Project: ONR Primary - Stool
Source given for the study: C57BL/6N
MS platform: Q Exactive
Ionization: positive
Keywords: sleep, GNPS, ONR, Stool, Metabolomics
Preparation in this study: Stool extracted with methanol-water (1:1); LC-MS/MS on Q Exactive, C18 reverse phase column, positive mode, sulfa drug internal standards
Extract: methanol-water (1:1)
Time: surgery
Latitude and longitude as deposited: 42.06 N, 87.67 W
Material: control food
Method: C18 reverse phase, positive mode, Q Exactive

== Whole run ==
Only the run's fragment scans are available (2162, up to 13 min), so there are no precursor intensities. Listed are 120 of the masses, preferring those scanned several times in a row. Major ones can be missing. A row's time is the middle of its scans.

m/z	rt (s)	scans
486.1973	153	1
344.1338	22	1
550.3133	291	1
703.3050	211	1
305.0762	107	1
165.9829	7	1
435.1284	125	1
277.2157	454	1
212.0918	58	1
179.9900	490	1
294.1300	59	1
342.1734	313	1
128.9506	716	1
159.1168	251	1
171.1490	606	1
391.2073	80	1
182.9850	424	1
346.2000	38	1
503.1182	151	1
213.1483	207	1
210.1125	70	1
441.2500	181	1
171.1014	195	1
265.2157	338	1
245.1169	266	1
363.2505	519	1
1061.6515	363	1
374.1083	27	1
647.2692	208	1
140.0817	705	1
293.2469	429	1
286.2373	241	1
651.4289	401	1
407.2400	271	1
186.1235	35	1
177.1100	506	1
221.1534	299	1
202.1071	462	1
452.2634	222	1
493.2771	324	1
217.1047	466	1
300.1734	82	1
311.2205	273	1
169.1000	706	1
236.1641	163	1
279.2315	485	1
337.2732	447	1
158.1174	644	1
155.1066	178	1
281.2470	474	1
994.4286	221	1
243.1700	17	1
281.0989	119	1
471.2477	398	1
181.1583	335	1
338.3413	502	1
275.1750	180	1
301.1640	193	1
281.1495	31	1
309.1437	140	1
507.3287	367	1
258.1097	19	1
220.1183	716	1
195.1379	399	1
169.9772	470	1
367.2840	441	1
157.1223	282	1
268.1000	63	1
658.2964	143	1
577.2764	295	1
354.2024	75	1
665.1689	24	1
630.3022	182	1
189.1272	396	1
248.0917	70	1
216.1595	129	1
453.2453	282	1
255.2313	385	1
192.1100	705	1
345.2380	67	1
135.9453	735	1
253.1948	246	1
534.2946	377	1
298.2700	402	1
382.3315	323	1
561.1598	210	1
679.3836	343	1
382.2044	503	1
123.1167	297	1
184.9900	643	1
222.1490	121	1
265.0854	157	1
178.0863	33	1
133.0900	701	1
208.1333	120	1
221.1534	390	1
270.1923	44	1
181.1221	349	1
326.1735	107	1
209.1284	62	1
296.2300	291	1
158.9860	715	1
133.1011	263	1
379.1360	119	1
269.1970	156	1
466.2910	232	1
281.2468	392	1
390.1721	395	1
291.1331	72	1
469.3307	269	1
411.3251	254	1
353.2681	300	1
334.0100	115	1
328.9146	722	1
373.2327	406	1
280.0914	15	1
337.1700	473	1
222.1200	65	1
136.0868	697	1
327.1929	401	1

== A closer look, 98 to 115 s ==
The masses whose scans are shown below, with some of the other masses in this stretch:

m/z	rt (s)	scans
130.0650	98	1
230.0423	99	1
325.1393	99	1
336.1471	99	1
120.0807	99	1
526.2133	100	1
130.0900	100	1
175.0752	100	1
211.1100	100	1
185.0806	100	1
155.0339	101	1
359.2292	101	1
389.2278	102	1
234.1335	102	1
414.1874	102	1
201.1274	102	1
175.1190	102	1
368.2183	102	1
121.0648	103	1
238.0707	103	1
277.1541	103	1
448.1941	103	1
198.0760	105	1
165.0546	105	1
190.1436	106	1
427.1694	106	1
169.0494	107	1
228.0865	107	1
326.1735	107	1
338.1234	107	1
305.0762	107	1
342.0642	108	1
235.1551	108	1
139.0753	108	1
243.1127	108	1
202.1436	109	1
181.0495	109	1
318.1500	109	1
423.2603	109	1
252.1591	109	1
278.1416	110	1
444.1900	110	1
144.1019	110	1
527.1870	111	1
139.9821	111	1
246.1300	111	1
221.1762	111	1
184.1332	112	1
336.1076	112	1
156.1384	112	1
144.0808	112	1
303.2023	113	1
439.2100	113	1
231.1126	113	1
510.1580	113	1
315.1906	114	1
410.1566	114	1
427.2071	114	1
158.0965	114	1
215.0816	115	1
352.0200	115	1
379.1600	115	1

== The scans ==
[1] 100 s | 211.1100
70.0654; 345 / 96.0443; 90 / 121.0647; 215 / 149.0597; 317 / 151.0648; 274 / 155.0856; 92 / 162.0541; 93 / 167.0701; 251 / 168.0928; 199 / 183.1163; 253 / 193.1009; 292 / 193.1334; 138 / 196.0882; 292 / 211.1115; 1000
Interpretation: Mass differences fit CO to 183.1163. By mass alone: 155.0856 C12H11+, 121.0647 C8H9O+.

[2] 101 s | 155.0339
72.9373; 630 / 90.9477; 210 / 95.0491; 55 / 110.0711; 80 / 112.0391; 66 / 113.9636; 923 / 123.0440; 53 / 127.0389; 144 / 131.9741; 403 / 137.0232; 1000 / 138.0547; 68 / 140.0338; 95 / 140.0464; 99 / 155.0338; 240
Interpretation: Tentatively 2,5-dihydroxybenzoic acid, O=C(O)c1cc(O)ccc1O or a related isomer (C7H6O4, [M+H]+). Some main peaks are unassigned, so the spectrum may be mixed.

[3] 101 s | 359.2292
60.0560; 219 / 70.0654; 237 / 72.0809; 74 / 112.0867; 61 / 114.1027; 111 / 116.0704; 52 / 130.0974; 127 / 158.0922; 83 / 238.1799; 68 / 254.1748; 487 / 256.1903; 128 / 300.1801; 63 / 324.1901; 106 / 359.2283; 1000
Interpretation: Likely formula C16H30N4O5 ([M+H]+, ion C16H31N4O5+). A better scan would help confirm this. Confidence 0.74.
Chance of each structure for C16H30N4O5 [M+H]+: 0.09 Gln-Leu-Val, CC(C)CC(NC(=O)C(N)CCC(N)=O)C(=O)NC(C(=O)O)C(C)C; 0.06 Gln-Ile-Val, CCC(C)C(NC(=O)C(N)CCC(N)=O)C(=O)NC(C(=O)O)C(C)C; 0.85 other
Fragment ions: 359.2283 C16H31N4O5+ precursor; 300.1801 C15H26NO5+ loss of CH5N3; 256.1903 C14H26NO3+; 254.1748 C14H24NO3+; 238.1799 C14H24NO2+; 158.0922 C6H12N3O2+; 130.0974 C5H12N3O+; 116.0704 C5H10NO2+; 114.1027 C5H12N3+; 112.0867 C5H10N3+; 72.0809 C4H10N+; 70.0654 C4H8N+

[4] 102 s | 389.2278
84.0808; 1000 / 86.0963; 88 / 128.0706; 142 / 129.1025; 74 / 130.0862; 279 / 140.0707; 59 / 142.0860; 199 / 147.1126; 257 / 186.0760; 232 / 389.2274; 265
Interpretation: Likely formula C18H32N2O7 ([M+H]+, ion C18H33N2O7+). Confidence 0.88. Class: Carboxylic acids and derivatives. A better scan would help confirm this.
Fragment ions: 389.2274 C18H33N2O7+ precursor; 186.0760 C8H12NO4+; 147.1126 C6H15N2O2+; 142.0860 C7H12NO2+; 140.0707 C7H10NO2+; 130.0862 C6H12NO2+; 129.1025 C6H13N2O+; 128.0706 C6H10NO2+; 86.0963 C5H12N+; 84.0808 C5H10N+

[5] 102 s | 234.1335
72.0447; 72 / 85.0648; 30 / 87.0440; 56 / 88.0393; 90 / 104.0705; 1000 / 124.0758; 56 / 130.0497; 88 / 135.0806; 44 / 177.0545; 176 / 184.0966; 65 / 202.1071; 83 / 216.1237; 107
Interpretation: [M+H]+ of C10H19NO5; best candidate, uncertain: Methyl pantothenate, COC(=O)CCNC(=O)C(O)C(C)(C)CO. Confidence 0.63. Class: Carboxylic acids and derivatives.
Chance of each structure for C10H19NO5 [M+H]+: 0.63 Methyl pantothenate, COC(=O)CCNC(=O)C(O)C(C)(C)CO; 0.37 other
Fragment ions: 216.1237 C10H18NO4+ loss of H2O; 202.1071 C9H16NO4+ loss of CH4O; 184.0966 C9H14NO3+; 135.0806 C9H11O+; 130.0497 C5H8NO3+; 124.0758 C7H10NO+; 104.0705 C4H10NO2+; 88.0393 C3H6NO2+; 87.0440 C4H7O2+; 72.0447 C3H6NO+

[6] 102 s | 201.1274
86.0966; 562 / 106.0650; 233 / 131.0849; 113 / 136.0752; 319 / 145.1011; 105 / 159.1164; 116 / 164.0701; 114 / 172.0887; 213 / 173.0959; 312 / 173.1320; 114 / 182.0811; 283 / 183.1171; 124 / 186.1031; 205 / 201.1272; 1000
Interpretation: Mass differences fit H2O to 183.1171, CO to 173.1320, C2H4 to 173.0959, C2H2O to 159.1164. By mass alone: 173.1320 C13H17+, 159.1164 C12H15+, 145.1011 C11H13+, 131.0849 C10H11+.

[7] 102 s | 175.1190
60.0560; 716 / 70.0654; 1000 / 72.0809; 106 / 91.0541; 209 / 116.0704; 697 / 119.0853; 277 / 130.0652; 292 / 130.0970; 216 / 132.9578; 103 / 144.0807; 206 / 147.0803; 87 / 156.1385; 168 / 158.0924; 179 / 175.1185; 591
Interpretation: [M+H]+ of C6H14N4O2; best candidate, uncertain: Arginine, NC(N)=NCCCC(N)C(=O)O. Confidence 0.65. Class: Carboxylic acids and derivatives. A better scan would help confirm this.
Chance of each structure for C6H14N4O2 [M+H]+: 0.65 Arginine, NC(N)=NCCCC(N)C(=O)O; 0.35 other
Fragment ions: 175.1185 C6H15N4O2+ precursor; 158.0924 C6H12N3O2+ loss of NH3; 130.0970 C5H12N3O+ loss of CH3NO; 116.0704 C5H10NO2+ loss of CH5N3; 72.0809 C4H10N+; 70.0654 C4H8N+

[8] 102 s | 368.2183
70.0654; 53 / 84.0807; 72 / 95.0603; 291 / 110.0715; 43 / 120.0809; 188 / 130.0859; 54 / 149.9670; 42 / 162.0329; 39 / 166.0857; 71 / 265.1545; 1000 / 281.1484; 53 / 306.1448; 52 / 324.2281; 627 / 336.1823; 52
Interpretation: Tentative formulas, best first: C18H30N3O5+ 0.22. Mass differences fit CO2 to 324.2281. By mass alone: 130.0859 C6H12NO2+, 120.0809 C8H10N+, 95.0603 C5H7N2+, 84.0807 C5H10N+, 70.0654 C4H8N+.

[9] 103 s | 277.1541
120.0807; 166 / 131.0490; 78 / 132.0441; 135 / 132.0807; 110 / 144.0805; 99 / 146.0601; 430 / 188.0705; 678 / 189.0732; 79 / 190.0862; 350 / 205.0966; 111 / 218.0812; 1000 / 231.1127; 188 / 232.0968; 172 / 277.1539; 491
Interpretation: Ion formula probably C15H21N2O3+. Confidence 0.82.
Fragment ions: 277.1539 C15H21N2O3+ precursor; 232.0968 C13H14NO3+ loss of C2H7N; 231.1127 C13H15N2O2+ loss of C2H6O; 218.0812 C12H12NO3+ loss of C3H9N; 205.0966 C11H13N2O2+ loss of C4H8O; 190.0862 C11H12NO2+ loss of C4H9NO; 188.0705 C11H10NO2+ loss of C4H11NO; 146.0601 C9H8NO+; 144.0805 C10H10N+; 132.0807 C9H10N+; 132.0441 C8H6NO+; 131.0490 C9H7O+; 120.0807 C8H10N+

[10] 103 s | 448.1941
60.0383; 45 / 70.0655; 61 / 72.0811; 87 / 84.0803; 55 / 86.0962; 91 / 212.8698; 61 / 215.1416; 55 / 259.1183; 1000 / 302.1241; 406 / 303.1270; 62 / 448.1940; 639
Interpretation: Ion formula probably C19H26N7O6+. Confidence 0.60. Class: Carboxylic acids and derivatives.
Chance of each structure for C19H25N7O6 [M+H]+: 0.33 NC1=NC2NCC(CNc3ccc(C(=O)NC(CCC(=O)O)C(=O)O)cc3)NC2C(=O)N1; 0.67 other
Fragment ions: 448.1940 C19H26N7O6+ precursor; 302.1241 C14H16N5O3+; 86.0962 C5H12N+; 84.0803 C5H10N+; 72.0811 C4H10N+; 70.0655 C4H8N+

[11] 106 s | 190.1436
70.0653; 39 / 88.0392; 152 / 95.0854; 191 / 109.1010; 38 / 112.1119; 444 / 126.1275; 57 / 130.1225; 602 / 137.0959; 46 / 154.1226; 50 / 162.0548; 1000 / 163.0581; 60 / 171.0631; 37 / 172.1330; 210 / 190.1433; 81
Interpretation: Likely formula C9H19NO3 ([M+H]+, ion C9H20NO3+). Confidence 0.99. Class: Carboxylic acids and derivatives.
Chance of each structure for C9H19NO3 [M+H]+: 0.12 CCCCCC(O)C(N)CC(=O)O (in silico); 0.05 CCCCC(O)CC(N)CC(=O)O (in silico); 0.83 other
Fragment ions: 190.1433 C9H20NO3+ precursor; 172.1330 C9H18NO2+ loss of H2O; 154.1226 C9H16NO+ loss of 2 H2O; 137.0959 C9H13O+ loss of 2 H2O + NH3; 130.1225 C7H16NO+ loss of C2H4O2; 126.1275 C8H16N+ loss of CH2O2 + H2O; 112.1119 C7H14N+ loss of C2H6O3; 95.0854 C7H11+; 88.0392 C3H6NO2+

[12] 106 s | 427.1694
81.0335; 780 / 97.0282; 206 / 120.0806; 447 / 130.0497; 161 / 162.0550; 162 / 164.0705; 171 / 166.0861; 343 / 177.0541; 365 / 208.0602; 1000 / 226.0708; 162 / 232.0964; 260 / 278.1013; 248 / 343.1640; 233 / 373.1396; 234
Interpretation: Tentative formulas, best first: C19H27N2O9+ 0.09. By mass alone: 130.0497 C5H8NO3+, 120.0806 C8H10N+, 97.0282 C5H5O2+, 81.0335 C5H5O+.

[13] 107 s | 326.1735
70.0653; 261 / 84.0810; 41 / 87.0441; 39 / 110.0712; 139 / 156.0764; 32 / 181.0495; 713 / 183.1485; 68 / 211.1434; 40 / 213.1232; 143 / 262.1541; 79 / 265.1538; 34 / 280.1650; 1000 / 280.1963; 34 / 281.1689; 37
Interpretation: By mass alone: 110.0712 C5H8N3+, 70.0653 C4H8N+.

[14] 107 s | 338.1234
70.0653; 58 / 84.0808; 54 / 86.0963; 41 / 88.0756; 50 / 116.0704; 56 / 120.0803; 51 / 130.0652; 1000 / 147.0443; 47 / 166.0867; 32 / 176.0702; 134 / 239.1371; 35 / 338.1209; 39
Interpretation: The ion is C16H20NO7+. Confidence 0.98.
Fragment ions: 338.1209 C16H20NO7+ precursor; 176.0702 C10H10NO2+; 147.0443 C9H7O2+; 130.0652 C9H8N+; 120.0803 C8H10N+; 116.0704 C5H10NO2+; 88.0756 C4H10NO+; 86.0963 C5H12N+; 84.0808 C5H10N+; 70.0653 C4H8N+

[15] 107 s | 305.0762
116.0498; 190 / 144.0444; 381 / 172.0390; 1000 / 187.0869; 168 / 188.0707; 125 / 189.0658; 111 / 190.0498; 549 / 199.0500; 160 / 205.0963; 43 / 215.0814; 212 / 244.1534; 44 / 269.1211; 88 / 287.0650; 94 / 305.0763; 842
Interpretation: Tentatively 2-(2-oxo-1,2-dihydroquinoline-4-carboxamido)succinic acid, O=C(O)CC(NC(=O)c1cc(O)nc2ccccc12)C(=O)O or a related isomer (C14H12N2O6, [M+H]+). Confidence 0.50. Class: Carboxylic acids and derivatives.
Chance of each structure for C14H12N2O6 [M+H]+: 0.30 2-(2-oxo-1,2-dihydroquinoline-4-carboxamido)succinic acid, O=C(O)CC(NC(=O)c1cc(O)nc2ccccc12)C(=O)O; 0.70 other
Fragment ions: 305.0763 C14H13N2O6+ precursor; 287.0650 C14H11N2O5+ loss of H2O; 215.0814 C12H11N2O2+ loss of C2H2O4; 205.0963 C11H13N2O2+ loss of C3O4; 199.0500 C11H7N2O2+; 190.0498 C10H8NO3+; 189.0658 C10H9N2O2+; 188.0707 C11H10NO2+; 187.0869 C11H11N2O+; 172.0390 C10H6NO2+; 144.0444 C9H6NO+; 116.0498 C8H6N+

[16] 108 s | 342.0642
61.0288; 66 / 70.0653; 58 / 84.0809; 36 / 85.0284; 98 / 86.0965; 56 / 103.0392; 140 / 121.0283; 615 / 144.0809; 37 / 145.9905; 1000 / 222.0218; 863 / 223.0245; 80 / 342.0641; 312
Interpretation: Tentative formulas, best first: C14H16NO7S+ 0.83. If C14H16NO7S+: peaks explained: 222.0218 C10H8NO3S+, 145.9905 C4H4NO3S+, 121.0283 C7H5O2+, 103.0392 C4H7O3+, 85.0284 C4H5O2+, 70.0653 C4H8N+, 61.0288 C2H5O2+.

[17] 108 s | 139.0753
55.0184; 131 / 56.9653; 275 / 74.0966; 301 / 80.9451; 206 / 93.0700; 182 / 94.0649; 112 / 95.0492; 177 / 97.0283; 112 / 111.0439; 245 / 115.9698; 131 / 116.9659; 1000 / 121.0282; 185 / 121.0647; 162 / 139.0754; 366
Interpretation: The ion is C8H11O2+. A better scan would help confirm this.

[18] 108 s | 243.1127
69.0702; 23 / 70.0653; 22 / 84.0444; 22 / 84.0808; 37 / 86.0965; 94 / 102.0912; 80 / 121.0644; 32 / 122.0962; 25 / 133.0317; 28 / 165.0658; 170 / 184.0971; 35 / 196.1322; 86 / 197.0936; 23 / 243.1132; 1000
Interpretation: Mass differences fit C6H6 to 165.0658. By mass alone: 122.0962 C8H12N+, 121.0644 C8H9O+, 102.0912 C5H12NO+, 86.0965 C5H12N+, 84.0808 C5H10N+, 84.0444 C4H6NO+, 70.0653 C4H8N+, 69.0702 C5H9+.

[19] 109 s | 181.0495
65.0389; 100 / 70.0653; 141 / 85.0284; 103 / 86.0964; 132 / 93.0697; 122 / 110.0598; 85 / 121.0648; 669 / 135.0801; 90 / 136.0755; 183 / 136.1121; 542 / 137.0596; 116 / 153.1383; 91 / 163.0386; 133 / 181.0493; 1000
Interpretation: Mass differences fit H2O to 163.0386, CO2 to 137.0596. By mass alone: 121.0648 C8H9O+, 93.0697 C7H9+, 85.0284 C4H5O2+, 65.0389 C5H5+.

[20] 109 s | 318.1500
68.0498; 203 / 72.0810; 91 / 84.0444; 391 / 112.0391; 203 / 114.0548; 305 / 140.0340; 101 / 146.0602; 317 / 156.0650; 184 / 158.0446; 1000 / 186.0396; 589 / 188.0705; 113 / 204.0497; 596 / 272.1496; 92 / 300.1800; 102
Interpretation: By mass alone: 114.0548 C5H8NO2+, 112.0391 C5H6NO2+, 84.0444 C4H6NO+, 72.0810 C4H10N+, 68.0498 C4H6N+.

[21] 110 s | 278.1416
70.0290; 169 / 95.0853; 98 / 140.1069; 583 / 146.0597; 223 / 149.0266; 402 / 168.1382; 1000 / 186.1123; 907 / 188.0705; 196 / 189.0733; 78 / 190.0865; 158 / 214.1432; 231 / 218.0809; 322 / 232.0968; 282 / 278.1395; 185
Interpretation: Tentative formulas, best first: C12H24NO4S+ 0.47. By mass alone: 168.1382 C10H18NO+, 140.1069 C8H14NO+, 95.0853 C7H11+, 70.0290 C3H4NO+.

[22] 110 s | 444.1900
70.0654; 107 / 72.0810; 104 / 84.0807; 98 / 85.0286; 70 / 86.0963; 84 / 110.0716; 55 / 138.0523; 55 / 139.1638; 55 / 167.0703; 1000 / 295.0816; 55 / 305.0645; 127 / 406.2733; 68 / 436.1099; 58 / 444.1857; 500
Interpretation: Ion formula probably C21H31KN3O5+. This ion alone may not settle the call. Confidence 0.76.
Fragment ions: 444.1857 C21H31KN3O5+ precursor; 167.0703 C9H11O3+; 110.0716 C5H8N3+; 86.0963 C5H12N+; 85.0286 C4H5O2+; 84.0807 C5H10N+; 72.0810 C4H10N+; 70.0654 C4H8N+

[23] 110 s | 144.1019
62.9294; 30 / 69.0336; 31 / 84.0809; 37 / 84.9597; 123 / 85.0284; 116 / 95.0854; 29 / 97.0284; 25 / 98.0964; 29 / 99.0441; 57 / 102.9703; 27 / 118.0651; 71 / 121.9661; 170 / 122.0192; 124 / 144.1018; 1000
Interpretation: Ion formula probably C7H14NO2+. This spectrum alone may not be enough to confirm it.

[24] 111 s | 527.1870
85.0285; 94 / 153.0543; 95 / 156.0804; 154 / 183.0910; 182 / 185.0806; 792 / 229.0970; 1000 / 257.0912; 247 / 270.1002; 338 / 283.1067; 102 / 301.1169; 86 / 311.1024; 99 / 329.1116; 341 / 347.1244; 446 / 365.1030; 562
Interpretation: Tentative formulas, best first: C23H31N2O12+ 0.45. Mass differences fit C6H12O6 to 347.1244. By mass alone: 156.0804 C11H10N+, 153.0543 C8H9O3+, 85.0285 C4H5O2+.

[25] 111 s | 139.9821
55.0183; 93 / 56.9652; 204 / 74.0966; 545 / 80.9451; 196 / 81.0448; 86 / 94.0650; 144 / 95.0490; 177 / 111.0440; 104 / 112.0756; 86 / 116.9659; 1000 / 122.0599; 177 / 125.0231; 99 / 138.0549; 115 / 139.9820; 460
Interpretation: Reads as inorganic or metal-containing ion. A better scan would help confirm this. Confidence 0.78.

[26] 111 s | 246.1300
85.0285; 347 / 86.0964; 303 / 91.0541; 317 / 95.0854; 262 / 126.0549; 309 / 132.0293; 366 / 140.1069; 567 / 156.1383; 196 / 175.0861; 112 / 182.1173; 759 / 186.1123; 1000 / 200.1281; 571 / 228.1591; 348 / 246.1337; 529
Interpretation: By mass alone: 95.0854 C7H11+, 91.0541 C7H7+, 86.0964 C5H12N+.

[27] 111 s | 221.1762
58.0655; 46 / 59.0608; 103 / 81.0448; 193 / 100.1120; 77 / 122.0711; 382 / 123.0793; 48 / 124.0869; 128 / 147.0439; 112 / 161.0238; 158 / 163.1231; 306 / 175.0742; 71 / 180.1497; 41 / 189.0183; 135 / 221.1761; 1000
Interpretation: Tentative formulas, best first: C12H21N4+ 0.74. Top candidate: [M+H]+ of C12H20N4. If C12H21N4+: peaks explained: 180.1497 C10H18N3+, 163.1231 C10H15N2+, 124.0869 C6H10N3+, 122.0711 C6H8N3+, 100.1120 C6H14N+, 81.0448 C4H5N2+, 59.0608 C2H7N2+, 58.0655 C3H8N+.

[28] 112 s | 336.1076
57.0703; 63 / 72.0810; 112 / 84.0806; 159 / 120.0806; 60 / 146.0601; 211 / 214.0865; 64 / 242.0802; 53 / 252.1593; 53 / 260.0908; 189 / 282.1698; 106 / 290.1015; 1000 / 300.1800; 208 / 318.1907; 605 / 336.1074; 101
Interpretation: Ion formula probably C16H18NO7+. Confidence 0.88.
Fragment ions: 336.1074 C16H18NO7+ precursor; 290.1015 C15H16NO5+ loss of CH2O2; 260.0908 C14H14NO4+ loss of C2H4O3; 242.0802 C14H12NO3+ loss of C2H6O4; 214.0865 C13H12NO2+; 146.0601 C9H8NO+; 120.0806 C8H10N+; 84.0806 C5H10N+; 72.0810 C4H10N+; 57.0703 C4H9+

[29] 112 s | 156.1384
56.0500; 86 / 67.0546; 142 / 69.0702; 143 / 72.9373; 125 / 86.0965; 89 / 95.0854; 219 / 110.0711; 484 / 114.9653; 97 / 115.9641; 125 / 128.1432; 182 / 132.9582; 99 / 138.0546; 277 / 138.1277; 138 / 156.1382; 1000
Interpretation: The ion is C9H18NO+. Possibly formed in the source.

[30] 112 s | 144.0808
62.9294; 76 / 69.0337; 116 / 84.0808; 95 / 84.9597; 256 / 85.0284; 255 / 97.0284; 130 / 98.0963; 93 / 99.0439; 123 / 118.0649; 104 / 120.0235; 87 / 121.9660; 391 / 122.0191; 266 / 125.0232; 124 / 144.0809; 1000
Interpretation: Ion formula probably C10H10N+. Possibly formed in the source.

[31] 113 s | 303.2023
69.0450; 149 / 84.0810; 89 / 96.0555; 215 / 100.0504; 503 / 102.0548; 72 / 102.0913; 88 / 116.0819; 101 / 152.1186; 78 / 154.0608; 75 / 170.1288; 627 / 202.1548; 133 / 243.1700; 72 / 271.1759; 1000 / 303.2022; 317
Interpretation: Likely formula C13H26N4O4 ([M+H]+, ion C13H27N4O4+). Confidence 0.81.
Fragment ions: 303.2022 C13H27N4O4+ precursor; 271.1759 C12H23N4O3+ loss of CH4O; 243.1700 C12H23N2O3+ loss of CH4N2O; 202.1548 C9H20N3O2+; 170.1288 C8H16N3O+; 154.0608 C6H8N3O2+; 152.1186 C8H14N3+; 116.0819 C4H10N3O+; 102.0913 C5H12NO+; 100.0504 C3H6N3O+; 96.0555 C4H6N3+; 84.0810 C5H10N+; 69.0450 C3H5N2+

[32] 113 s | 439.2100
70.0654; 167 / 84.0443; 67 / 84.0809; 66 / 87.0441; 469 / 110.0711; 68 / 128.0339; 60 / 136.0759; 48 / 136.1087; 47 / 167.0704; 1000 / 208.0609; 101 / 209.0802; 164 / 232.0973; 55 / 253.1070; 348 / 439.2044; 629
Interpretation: By mass alone: 128.0339 C5H6NO3+, 110.0711 C5H8N3+, 87.0441 C4H7O2+, 84.0809 C5H10N+, 84.0443 C4H6NO+, 70.0654 C4H8N+.

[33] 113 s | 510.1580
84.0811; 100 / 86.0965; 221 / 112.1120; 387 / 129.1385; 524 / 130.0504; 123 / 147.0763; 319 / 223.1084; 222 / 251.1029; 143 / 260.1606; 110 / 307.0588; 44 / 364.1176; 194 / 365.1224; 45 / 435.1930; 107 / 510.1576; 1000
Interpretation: By mass alone: 147.0763 C5H11N2O3+, 130.0504 C5H8NO3+, 129.1385 C7H17N2+, 112.1120 C7H14N+, 86.0965 C5H12N+, 84.0811 C5H10N+.

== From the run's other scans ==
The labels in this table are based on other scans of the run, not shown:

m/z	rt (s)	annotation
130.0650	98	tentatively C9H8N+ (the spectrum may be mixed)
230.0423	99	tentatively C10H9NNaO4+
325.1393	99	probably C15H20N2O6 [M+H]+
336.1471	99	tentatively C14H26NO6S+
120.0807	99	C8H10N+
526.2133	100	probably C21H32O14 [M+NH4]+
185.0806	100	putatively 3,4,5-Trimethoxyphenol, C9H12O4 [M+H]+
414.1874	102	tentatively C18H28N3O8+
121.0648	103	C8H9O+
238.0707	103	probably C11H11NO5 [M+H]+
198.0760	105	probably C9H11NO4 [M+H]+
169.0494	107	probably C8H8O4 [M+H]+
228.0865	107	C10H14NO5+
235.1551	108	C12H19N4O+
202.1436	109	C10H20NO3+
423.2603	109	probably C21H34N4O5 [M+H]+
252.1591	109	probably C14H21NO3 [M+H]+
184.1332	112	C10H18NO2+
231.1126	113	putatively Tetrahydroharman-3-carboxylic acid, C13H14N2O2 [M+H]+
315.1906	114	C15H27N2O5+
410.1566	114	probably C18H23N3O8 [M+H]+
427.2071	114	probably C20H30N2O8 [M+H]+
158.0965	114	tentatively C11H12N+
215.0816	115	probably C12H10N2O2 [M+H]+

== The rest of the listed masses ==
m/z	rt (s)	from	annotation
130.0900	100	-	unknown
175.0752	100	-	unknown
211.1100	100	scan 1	unknown
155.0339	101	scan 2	tentatively 2,5-dihydroxybenzoic acid or an isomer, C7H6O4 [M+H]+ (the spectrum may be mixed)
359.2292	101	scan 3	probably C16H30N4O5 [M+H]+
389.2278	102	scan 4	probably C18H32N2O7 [M+H]+
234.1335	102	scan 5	tentatively Methyl pantothenate, C10H19NO5 [M+H]+
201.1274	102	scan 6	unknown
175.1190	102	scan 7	tentatively Arginine, C6H14N4O2 [M+H]+
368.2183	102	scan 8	unknown
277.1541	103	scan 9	tentatively C15H21N2O3+
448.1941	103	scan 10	tentatively C19H26N7O6+
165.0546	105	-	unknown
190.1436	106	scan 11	probably C9H19NO3 [M+H]+
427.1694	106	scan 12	unknown
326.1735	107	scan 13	unknown
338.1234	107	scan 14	C16H20NO7+
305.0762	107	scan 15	tentatively 2-(2-oxo-1,2-dihydroquinoline-4-carboxamido)succinic acid or an isomer, C14H12N2O6 [M+H]+
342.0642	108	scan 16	unknown
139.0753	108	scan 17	probably C8H11O2+
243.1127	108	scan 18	unknown
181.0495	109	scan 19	unknown
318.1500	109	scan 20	unknown
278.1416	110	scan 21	unknown
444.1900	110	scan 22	tentatively C21H31KN3O5+
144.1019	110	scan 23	tentatively C7H14NO2+
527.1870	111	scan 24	unknown
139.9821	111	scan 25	probably an inorganic or metal-containing ion
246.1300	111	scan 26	unknown
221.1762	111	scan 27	unknown
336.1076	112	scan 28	tentatively C16H18NO7+
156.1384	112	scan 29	probably C9H18NO+
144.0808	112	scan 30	tentatively C10H10N+
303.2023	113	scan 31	probably C13H26N4O4 [M+H]+
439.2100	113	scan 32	unknown
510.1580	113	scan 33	unknown
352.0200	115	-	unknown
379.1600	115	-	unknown